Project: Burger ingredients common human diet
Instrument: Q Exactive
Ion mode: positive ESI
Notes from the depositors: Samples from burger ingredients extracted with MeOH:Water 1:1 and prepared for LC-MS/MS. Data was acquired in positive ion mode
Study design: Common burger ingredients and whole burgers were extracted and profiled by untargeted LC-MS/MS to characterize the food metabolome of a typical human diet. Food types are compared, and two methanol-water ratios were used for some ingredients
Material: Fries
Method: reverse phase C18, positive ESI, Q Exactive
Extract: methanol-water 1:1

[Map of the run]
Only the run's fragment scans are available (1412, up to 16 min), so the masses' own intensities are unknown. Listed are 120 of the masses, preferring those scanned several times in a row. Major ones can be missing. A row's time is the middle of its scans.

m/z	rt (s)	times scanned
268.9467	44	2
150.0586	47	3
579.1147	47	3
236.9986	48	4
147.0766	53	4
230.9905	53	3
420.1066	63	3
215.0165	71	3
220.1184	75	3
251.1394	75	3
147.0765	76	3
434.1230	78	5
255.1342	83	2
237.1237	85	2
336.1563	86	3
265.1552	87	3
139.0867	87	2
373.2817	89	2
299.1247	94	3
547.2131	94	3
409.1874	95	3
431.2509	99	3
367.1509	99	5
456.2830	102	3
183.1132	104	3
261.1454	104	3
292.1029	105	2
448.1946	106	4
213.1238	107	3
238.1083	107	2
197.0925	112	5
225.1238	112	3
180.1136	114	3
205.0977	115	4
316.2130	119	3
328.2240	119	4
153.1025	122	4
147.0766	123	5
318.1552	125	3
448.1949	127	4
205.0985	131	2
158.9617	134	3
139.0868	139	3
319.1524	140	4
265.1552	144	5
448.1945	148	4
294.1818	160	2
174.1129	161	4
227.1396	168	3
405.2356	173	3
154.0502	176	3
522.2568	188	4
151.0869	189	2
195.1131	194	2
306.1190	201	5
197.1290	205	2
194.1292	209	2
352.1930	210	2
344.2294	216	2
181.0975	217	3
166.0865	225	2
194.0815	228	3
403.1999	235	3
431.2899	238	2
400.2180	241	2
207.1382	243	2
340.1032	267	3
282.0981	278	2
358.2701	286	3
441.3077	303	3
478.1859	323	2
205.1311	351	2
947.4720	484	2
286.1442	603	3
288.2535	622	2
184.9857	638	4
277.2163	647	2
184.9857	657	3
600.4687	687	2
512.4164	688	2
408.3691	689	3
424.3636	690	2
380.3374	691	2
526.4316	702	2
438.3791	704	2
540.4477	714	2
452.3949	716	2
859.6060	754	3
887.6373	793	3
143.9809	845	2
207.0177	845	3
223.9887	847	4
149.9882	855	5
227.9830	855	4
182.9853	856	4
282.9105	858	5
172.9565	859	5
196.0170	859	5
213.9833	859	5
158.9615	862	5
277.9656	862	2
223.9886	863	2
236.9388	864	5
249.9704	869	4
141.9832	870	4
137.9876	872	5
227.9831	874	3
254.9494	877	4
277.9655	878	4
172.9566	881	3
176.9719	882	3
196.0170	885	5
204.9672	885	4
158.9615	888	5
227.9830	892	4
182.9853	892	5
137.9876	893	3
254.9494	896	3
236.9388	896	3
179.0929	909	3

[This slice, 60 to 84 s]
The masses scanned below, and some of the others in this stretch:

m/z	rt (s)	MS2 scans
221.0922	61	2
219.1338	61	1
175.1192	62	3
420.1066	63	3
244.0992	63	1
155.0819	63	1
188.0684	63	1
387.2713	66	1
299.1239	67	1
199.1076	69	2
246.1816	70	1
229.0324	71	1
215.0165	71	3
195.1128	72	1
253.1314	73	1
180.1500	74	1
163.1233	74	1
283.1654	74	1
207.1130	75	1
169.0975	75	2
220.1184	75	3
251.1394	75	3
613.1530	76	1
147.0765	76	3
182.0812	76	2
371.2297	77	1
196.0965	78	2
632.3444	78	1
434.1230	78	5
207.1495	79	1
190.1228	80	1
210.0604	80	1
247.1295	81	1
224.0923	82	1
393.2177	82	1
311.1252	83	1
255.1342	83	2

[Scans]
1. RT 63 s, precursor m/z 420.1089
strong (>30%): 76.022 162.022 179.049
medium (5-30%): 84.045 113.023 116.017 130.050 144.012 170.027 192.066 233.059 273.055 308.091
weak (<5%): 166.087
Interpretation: C15H22N3O9S+; most likely C15H21N3O9S as [M+H]+. No structure assigned. (p = 0.84). Class: Carboxylic acids and derivatives. A better scan would help confirm this.
Annotated peaks: 76.022 C2H6NS+; 84.045 C4H6NO+; 113.023 C5H5O3+; 116.017 C4H6NOS+; 130.050 C5H8NO3+; 144.012 C5H6NO2S+; 162.022 C5H8NO3S+; 166.087 C9H12NO2+; 170.027 C7H8NO2S+; 192.066 C10H10NO3+; 233.059 C8H13N2O4S+; 273.055 C10H13N2O5S+; 308.091 C10H18N3O6S+

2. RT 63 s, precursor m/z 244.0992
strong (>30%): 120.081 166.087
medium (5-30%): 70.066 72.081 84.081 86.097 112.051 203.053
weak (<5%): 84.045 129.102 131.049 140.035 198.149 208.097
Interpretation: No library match. No confident formula. Low-mass fragments fit 120.081 C8H10N+, 86.097 C5H12N+, 84.081 C5H10N+, 72.081 C4H10N+, 70.066 C4H8N+.

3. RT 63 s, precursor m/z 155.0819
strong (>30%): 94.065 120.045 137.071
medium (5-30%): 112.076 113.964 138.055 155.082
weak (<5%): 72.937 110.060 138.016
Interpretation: C7H11N2O2+; most likely C7H10N2O2 as [M+H]+. No structure assigned. (p = 0.75).
Annotated peaks: 94.065 C6H8N+ (CH3NO2 lost); 112.076 C6H10NO+ (HNCO lost); 120.045 C7H6NO+ (H2O + NH3 lost); 137.071 C7H9N2O+ (H2O lost); 138.055 C7H8NO2+ (NH3 lost); 155.082 C7H11N2O2+ precursor

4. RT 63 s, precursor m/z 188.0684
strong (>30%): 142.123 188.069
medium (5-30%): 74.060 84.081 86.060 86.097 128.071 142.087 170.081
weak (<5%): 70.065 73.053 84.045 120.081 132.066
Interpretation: Best ion formula, uncertain: C9H11NNaO2+. Another ion of the same compound would help confirm this. Much of the strong signal is not assigned to this ion.

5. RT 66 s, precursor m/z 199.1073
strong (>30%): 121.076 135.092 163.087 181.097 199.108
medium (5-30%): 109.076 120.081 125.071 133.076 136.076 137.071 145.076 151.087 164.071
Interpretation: C9H15N2O3+; most likely C9H14N2O3 as [M+H]+. No structure assigned. (p = 0.97). Class: Diazines.
Annotated peaks: 109.076 C6H9N2+ (C3H6O3 lost); 120.081 C8H10N+ (CH5NO3 lost); 121.076 C7H9N2+ (C2H6O3 lost); 125.071 C6H9N2O+ (C3H6O2 lost); 133.076 C8H9N2+; 135.092 C8H11N2+ (CH2O2 + H2O lost); 136.076 C8H10NO+ (CH5NO2 lost); 137.071 C7H9N2O+ (C2H6O2 lost); 145.076 C9H9N2+ (3 H2O lost); 151.087 C8H11N2O+ (CH4O2 lost); 163.087 C9H11N2O+ (2 H2O lost); 164.071 C9H10NO2+ (H2O + NH3 lost); 181.097 C9H13N2O2+ (H2O lost); 199.108 C9H15N2O3+ precursor
Possible structures for C9H14N2O3 [M+H]+ (probability): 2-Methyl-3-(2',3',4'-trihydroxybutyl)pyrazine, Cc1nccnc1CC(O)C(O)CO 0.26; 4-(6-methylpyrazin-2-yl)butane-1,2,3-triol, Cc1cncc(CC(O)C(O)CO)n1 0.22; something else 0.52

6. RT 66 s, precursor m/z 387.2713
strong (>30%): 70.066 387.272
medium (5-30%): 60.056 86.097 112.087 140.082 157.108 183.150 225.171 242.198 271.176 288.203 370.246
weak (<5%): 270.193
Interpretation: C17H35N6O4+; most likely C17H34N6O4 as [M+H]+. No structure assigned. (p = 0.99).
Annotated peaks: 70.066 C4H8N+; 86.097 C5H12N+; 112.087 C5H10N3+; 140.082 C6H10N3O+; 157.108 C6H13N4O+; 183.150 C10H19N2O+; 225.171 C11H21N4O+; 242.198 C11H24N5O+; 270.193 C12H24N5O2+; 271.176 C12H23N4O3+; 288.203 C12H26N5O3+ (C5H9NO lost); 370.246 C17H32N5O4+ (NH3 lost); 387.272 C17H35N6O4+ precursor

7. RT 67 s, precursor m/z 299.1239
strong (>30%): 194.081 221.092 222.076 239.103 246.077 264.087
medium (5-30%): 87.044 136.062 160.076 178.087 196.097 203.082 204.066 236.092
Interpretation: Composition C13H19N2O6+; not identified further. (p = 0.94).
Annotated peaks: 87.044 C4H7O2+; 160.076 C10H10NO+; 178.087 C10H12NO2+; 194.081 C10H12NO3+; 196.097 C10H14NO3+; 203.082 C11H11N2O2+; 204.066 C11H10NO3+; 221.092 C11H13N2O3+ (C2H6O3 lost); 222.076 C11H12NO4+ (C2H7NO2 lost); 236.092 C12H14NO4+ (CH5NO2 lost); 239.103 C11H15N2O4+ (C2H4O2 lost); 246.077 C13H12NO4+ (2 H2O + NH3 lost); 264.087 C13H14NO5+ (H2O + NH3 lost)

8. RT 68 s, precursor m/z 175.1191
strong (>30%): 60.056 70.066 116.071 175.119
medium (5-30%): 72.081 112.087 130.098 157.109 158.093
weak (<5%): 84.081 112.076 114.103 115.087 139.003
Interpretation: [M+H]+ of Arginine (C6H14N4O2); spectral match. C(=O)(O)C(N)CCCNC(=N)N. (Organic acids and derivatives / Carboxylic acids and derivatives).
Annotated peaks: 70.066 C4H8N+; 72.081 C4H10N+; 112.087 C5H10N3+ (CH5NO2 lost); 114.103 C5H12N3+ (CH3NO2 lost); 115.087 C5H11N2O+ (CH4N2O lost); 116.071 C5H10NO2+ (*CCCC(N)C(=O)O); 130.098 C5H12N3O+ (CH3NO lost); 157.109 C6H13N4O+ (H2O lost); 158.093 C6H12N3O2+ (NH3 lost); 175.119 C6H15N4O2+ precursor

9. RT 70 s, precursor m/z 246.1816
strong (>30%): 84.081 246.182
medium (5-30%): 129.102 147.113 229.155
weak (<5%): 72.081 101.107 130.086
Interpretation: C11H24N3O3+; most likely C11H23N3O3 as [M+H]+. No structure assigned. (p = 0.99). Class: Carboxylic acids and derivatives.
Annotated peaks: 84.081 C5H10N+; 101.107 C5H13N2+; 129.102 C6H13N2O+; 147.113 C6H15N2O2+ (C5H9NO lost); 229.155 C11H21N2O3+ (NH3 lost); 246.182 C11H24N3O3+ precursor

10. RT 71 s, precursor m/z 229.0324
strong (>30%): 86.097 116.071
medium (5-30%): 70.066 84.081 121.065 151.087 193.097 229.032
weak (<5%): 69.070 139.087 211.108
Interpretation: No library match. No confident formula.

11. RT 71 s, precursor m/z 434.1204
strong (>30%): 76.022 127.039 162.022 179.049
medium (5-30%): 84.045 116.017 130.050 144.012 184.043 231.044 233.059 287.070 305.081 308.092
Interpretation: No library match. No confident formula. Low-mass fragments fit 130.050 C5H8NO3+, 127.039 C6H7O3+, 84.045 C4H6NO+.

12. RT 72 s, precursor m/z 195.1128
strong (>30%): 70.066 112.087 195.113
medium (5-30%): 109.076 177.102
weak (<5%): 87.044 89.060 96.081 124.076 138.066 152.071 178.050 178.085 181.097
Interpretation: C10H15N2O2+; most likely C10H14N2O2 as [M+H]+. No structure assigned. (p = 0.81).
Annotated peaks: 70.066 C4H8N+; 87.044 C4H7O2+; 96.081 C6H10N+ (C4H5NO2 lost); 109.076 C6H9N2+ (C4H6O2 lost); 124.076 C7H10NO+ (C3H5NO lost); 152.071 C8H10NO2+ (C2H5N lost); 177.102 C10H13N2O+ (H2O lost); 195.113 C10H15N2O2+ precursor
Possible structures for C10H14N2O2 [M+H]+ (probability): O=C1C2CCCN2C(=O)C2CCCN12 0.15; something else 0.85

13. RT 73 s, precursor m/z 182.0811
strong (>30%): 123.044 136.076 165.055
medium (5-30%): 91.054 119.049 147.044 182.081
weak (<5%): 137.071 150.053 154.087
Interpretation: Level 2: Tyrosine | C9H11NO3 | [M+H]+ | NC(Cc1ccc(O)cc1)C(=O)O. (Organic acids and derivatives / Carboxylic acids and derivatives).
Annotated peaks: 91.054 C7H7+ (C2H5NO3 lost); 119.049 C8H7O+ (CH5NO2 lost); 123.044 C7H7O2+ (C2H5NO lost); 136.076 C8H10NO+ (CH2O2 lost); 147.044 C9H7O2+ (H2O + NH3 lost); 165.055 C9H9O3+ (NH3 lost); 182.081 C9H12NO3+ precursor

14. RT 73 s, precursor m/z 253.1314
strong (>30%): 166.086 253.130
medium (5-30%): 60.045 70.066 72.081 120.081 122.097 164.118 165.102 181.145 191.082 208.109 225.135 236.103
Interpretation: C11H17N4O3+; most likely C11H16N4O3 as [M+H]+. No structure assigned. (p = 0.73).
Annotated peaks: 60.045 C2H6NO+; 70.066 C4H8N+; 72.081 C4H10N+; 120.081 C8H10N+; 122.097 C8H12N+; 164.118 C9H14N3+ (C2H3NO3 lost); 165.102 C9H13N2O+ (C2H4N2O2 lost); 166.086 C9H12NO2+ (C2H5N3O lost); 181.145 C9H17N4+ (C2O3 lost); 191.082 C10H11N2O2+ (CH6N2O lost); 208.109 C10H14N3O2+ (CH3NO lost); 225.135 C10H17N4O2+ (CO lost); 236.103 C11H14N3O3+ (NH3 lost); 253.130 C11H17N4O3+ precursor

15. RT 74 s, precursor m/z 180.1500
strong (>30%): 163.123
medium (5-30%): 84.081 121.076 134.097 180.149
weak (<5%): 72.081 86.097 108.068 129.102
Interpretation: C10H18N3+; most likely C10H17N3 as [M+H]+. No structure assigned. (p = 0.92).
Annotated peaks: 84.081 C5H10N+ (C5H8N2 lost); 86.097 C5H12N+ (C5H6N2 lost); 121.076 C7H9N2+ (C3H9N lost); 134.097 C9H12N+ (CH6N2 lost); 163.123 C10H15N2+ (NH3 lost); 180.149 C10H18N3+ precursor

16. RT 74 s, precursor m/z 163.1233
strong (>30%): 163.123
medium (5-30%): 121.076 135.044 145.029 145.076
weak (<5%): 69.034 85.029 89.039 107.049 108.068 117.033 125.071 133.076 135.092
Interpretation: Elutes with scan 15, and the two masses fit one molecule, C10H17N3, as [M+H]+ there and [M+H-NH3]+ here. That would make the ion C10H15N2+.

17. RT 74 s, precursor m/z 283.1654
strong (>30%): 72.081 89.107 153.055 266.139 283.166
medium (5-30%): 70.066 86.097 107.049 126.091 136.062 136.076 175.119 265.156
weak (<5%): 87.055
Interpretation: C14H23N2O4+; most likely C14H22N2O4 as [M+H]+. No structure assigned. (p = 0.95). Class: Phenols.
Annotated peaks: 70.066 C4H8N+; 72.081 C4H10N+; 86.097 C5H12N+; 87.055 C3H7N2O+; 89.107 C4H13N2+; 107.049 C7H7O+; 126.091 C7H12NO+; 136.076 C8H10NO+; 153.055 C8H9O3+; 265.156 C14H21N2O3+ (H2O lost); 266.139 C14H20NO4+ (NH3 lost); 283.166 C14H23N2O4+ precursor

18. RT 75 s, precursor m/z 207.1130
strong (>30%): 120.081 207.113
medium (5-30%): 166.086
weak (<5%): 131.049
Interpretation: Level 3: related to the [M+H]+ ion of Glycyl-L-phenylalanine, NCC(=O)NC(Cc1ccccc1)C(=O)O, with -O (-15.9949 Da). Formula C11H14N2O2, [M+H]+. Probably one oxygen fewer (a deoxy form); the site is not known. The scaffold is a hypothesis.
Annotated peaks: 120.081 C8H10N+ (C3H5NO2 lost); 131.049 C9H7O+ (C2H8N2O lost); 166.086 C9H12NO2+ (C2H3N lost); 207.113 C11H15N2O2+ precursor

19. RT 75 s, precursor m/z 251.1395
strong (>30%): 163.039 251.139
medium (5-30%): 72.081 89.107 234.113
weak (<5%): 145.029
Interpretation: Formula C13H18N2O3, ion [M+H]+. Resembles Caffeoyl putrescin (NCCCCNC(=O)C=Cc1ccc(O)c(O)c1) but not peak for peak; possibly an isomer. Belongs to Phenylpropanoids and polyketides > Cinnamic acids and derivatives.
Annotated peaks: 72.081 C4H10N+; 89.107 C4H13N2+; 163.039 C9H7O3+ (C4H12N2 lost); 234.113 C13H16NO3+ (NH3 lost); 251.139 C13H19N2O3+ precursor

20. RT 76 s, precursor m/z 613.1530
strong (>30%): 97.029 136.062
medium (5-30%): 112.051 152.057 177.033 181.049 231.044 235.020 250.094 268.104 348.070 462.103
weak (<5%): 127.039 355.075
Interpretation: C20H26N10O11P+; most likely C20H25N10O11P as [M+H]+. No structure assigned. (p = 0.96). Class: Purine nucleotides.
Annotated peaks: 97.029 C5H5O2+; 112.051 C4H6N3O+; 136.062 C5H6N5+; 152.057 C5H6N5O+; 250.094 C10H12N5O3+
Possible structures for C20H25N10O11P [M+H]+ (probability): Nc1nc2c(ncn2C2OC(CO)C(OP(=O)(O)OCC3OC(n4cnc5c(N)ncnc54)C(O)C3O)C2O)c(=O)[nH]1 0.14; Nc1nc2c(ncn2C2OC(CO)C(O)C2OP(=O)(O)OCC2OC(n3cnc4c(N)ncnc43)C(O)C2O)c(=O)[nH]1 0.10; Nc1nc2c(ncn2C2OC(COP(=O)(O)OC3C(CO)OC(n4cnc5c(N)ncnc54)C3O)C(O)C2O)c(=O)[nH]1 0.08; something else 0.68

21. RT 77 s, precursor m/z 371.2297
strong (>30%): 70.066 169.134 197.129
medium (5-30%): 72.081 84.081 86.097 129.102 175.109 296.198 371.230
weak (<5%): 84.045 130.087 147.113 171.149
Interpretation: C17H31N4O5+; most likely C17H30N4O5 as [M+H]+. No structure assigned. (p = 0.97). Class: Polypeptides.
Annotated peaks: 70.066 C4H8N+; 72.081 C4H10N+; 84.081 C5H10N+; 86.097 C5H12N+; 129.102 C6H13N2O+; 169.134 C9H17N2O+; 171.149 C9H19N2O+; 175.109 C7H15N2O3+; 197.129 C10H17N2O2+; 296.198 C15H26N3O3+ (C2H5NO2 lost); 371.230 C17H31N4O5+ precursor
Possible structures for C17H30N4O5 [M+H]+ (probability): CC(C)C(NC(=O)C1CCCN1)C(=O)NC(C(=O)NCC(=O)O)C(C)C (in silico) 0.22; something else 0.78

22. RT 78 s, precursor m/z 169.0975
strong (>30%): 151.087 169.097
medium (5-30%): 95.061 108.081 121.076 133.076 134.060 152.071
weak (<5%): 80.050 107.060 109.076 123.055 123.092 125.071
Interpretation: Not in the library, but it fragments like 5-acetyl-2,6-dimethyl-2,3-dihydro-1H-pyridin-4-one (CC(=O)C1=C(C)NC(C)CC1=O) offset by +0.9952 = +N -CH. So [M+H]+ of C8H12N2O2. The link is tentative.
Annotated peaks: 80.050 C5H6N+ (C3H7NO2 lost); 95.061 C5H7N2+ (C3H6O2 lost); 107.060 C6H7N2+ (C2H6O2 lost); 108.081 C7H10N+ (CH3NO2 lost); 109.076 C6H9N2+ (C2H4O2 lost); 121.076 C7H9N2+ (CH4O2 lost); 123.055 C6H7N2O+ (C2H6O lost); 123.092 C7H11N2+ (CH2O2 lost); 133.076 C8H9N2+ (2 H2O lost); 134.060 C8H8NO+ (H2O + NH3 lost); 151.087 C8H11N2O+ (H2O lost); 152.071 C8H10NO2+ (NH3 lost); 169.097 C8H13N2O2+ precursor

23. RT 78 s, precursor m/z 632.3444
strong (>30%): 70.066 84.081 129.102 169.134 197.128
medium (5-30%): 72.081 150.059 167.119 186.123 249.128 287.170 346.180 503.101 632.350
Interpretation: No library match. No confident formula. Low-mass fragments fit 169.134 C9H17N2O+, 167.119 C9H15N2O+, 129.102 C6H13N2O+, 84.081 C5H10N+, 72.081 C4H10N+, 70.066 C4H8N+.

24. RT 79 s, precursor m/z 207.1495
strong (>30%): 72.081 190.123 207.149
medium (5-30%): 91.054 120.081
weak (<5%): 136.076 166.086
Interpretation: C12H19N2O+; most likely C12H18N2O as [M+H]+. No structure assigned. (p = 1.00). Class: Benzene and substituted derivatives.
Annotated peaks: 72.081 C4H10N+; 91.054 C7H7+; 120.081 C8H10N+ (C4H9NO lost); 190.123 C12H16NO+ (NH3 lost); 207.149 C12H19N2O+ precursor
Possible structures for C12H18N2O [M+H]+ (probability): N-(4-aminobutyl)-2-phenylacetamide, NCCCCNC(=O)Cc1ccccc1 (in silico) 0.22; something else 0.78

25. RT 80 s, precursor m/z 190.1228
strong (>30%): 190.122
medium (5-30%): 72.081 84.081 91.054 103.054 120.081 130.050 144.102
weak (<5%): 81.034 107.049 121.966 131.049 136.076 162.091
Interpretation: Comes out with scan 24, and the two masses fit one molecule, C12H18N2O, as [M+H]+ there and [M+H-NH3]+ here. The ion is then C12H16NO+.
Annotated peaks: 72.081 C4H10N+; 81.034 C5H5O+; 84.081 C5H10N+; 91.054 C7H7+ (C5H9NO lost); 103.054 C8H7+ (C4H9NO lost); 107.049 C7H7O+ (C5H9N lost); 120.081 C8H10N+ (C4H6O lost); 131.049 C9H7O+ (C3H9N lost); 136.076 C8H10NO+ (C4H6 lost); 162.091 C10H12NO+ (C2H4 lost); 190.122 C12H16NO+ precursor

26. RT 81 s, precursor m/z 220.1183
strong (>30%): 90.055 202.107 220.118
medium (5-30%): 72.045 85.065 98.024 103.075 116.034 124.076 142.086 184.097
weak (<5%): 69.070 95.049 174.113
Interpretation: Level 2: pantothenic acid | C9H17NO5 | [M+H]+ | CC(C)(CO)C(O)C(=O)NCCC(=O)O. Belongs to Organooxygen compounds.
Annotated peaks: 69.070 C5H9+; 72.045 C3H6NO+; 85.065 C5H9O+; 90.055 C3H8NO2+; 95.049 C6H7O+; 98.024 C4H4NO2+; 103.075 C5H11O2+ (*C(O)C(C)(C)CO); 116.034 C4H6NO3+ (*C(=O)NCCC(=O)O); 124.076 C7H10NO+; 142.086 C7H12NO2+ (C2H6O3 lost); 174.113 C8H16NO3+ (CH2O2 lost); 184.097 C9H14NO3+ (2 H2O lost); 202.107 C9H16NO4+ (H2O lost); 220.118 C9H18NO5+ precursor

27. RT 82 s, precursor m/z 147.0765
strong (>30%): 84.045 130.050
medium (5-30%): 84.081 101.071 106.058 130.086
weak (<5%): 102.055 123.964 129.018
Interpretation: [M+H]+, C5H10N2O3, NC(=O)CCC(N)C(=O)O, Glutamine [level 2]. Class: Organic acids and derivatives > Carboxylic acids and derivatives.
Annotated peaks: 84.045 C4H6NO+ (CH5NO2 lost); 101.071 C4H9N2O+ (CH2O2 lost); 102.055 C4H8NO2+ (CH3NO lost); 130.050 C5H8NO3+ (NH3 lost)

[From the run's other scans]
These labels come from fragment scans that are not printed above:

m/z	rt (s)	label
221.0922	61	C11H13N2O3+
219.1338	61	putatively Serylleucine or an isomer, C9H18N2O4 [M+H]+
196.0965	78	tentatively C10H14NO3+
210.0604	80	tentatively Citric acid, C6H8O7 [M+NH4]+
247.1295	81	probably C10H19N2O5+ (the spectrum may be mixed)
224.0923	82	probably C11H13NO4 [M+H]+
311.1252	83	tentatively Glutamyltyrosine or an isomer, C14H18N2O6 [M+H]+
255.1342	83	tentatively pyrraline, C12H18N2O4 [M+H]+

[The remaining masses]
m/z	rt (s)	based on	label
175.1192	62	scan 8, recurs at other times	putatively Arginine, C6H14N4O2 [M+H]+ (perhaps background, or a peak's tail)
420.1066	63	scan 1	probably C15H21N3O9S [M+H]+
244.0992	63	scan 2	unlabelled
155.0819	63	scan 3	probably C7H10N2O2 [M+H]+
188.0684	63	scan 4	tentatively C9H11NNaO2+ (the spectrum may be mixed)
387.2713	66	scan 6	probably C17H34N6O4 [M+H]+
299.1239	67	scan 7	C13H19N2O6+
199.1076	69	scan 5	probably C9H14N2O3 [M+H]+
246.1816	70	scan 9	probably C11H23N3O3 [M+H]+
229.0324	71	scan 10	unlabelled
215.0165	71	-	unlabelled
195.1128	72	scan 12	probably C10H14N2O2 [M+H]+
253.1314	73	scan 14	probably C11H16N4O3 [M+H]+
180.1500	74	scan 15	probably C10H17N3 [M+H]+
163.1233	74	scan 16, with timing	probably [M+H-NH3]+ of the molecule that gives 180.1500 (C10H17N3)
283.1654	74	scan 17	probably C14H22N2O4 [M+H]+
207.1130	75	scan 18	probably C11H14N2O2 [M+H]+
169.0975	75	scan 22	probably C8H12N2O2 [M+H]+
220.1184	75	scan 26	putatively pantothenic acid, C9H17NO5 [M+H]+
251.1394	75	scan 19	tentatively Caffeoyl putrescin or an isomer, C13H18N2O3 [M+H]+
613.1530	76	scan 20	probably C20H25N10O11P [M+H]+
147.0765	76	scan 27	putatively Glutamine, C5H10N2O3 [M+H]+
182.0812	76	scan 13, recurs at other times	putatively Tyrosine, C9H11NO3 [M+H]+ (perhaps background, or a peak's tail)
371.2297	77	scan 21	probably C17H30N4O5 [M+H]+
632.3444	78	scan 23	unlabelled
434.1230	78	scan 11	unlabelled
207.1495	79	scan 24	probably C12H18N2O [M+H]+
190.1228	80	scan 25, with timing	probably [M+H-NH3]+ of the molecule that gives 207.1495 (C12H18N2O)
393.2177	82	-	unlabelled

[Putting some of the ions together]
- At 74 s, 2 masses probably come from one molecule, C10H17N3: 180.1500 [M+H]+ and 163.1233 [M+H-NH3]+.
- At 79 s, 2 masses probably come from one molecule, C12H18N2O: 207.1495 [M+H]+ and 190.1228 [M+H-NH3]+.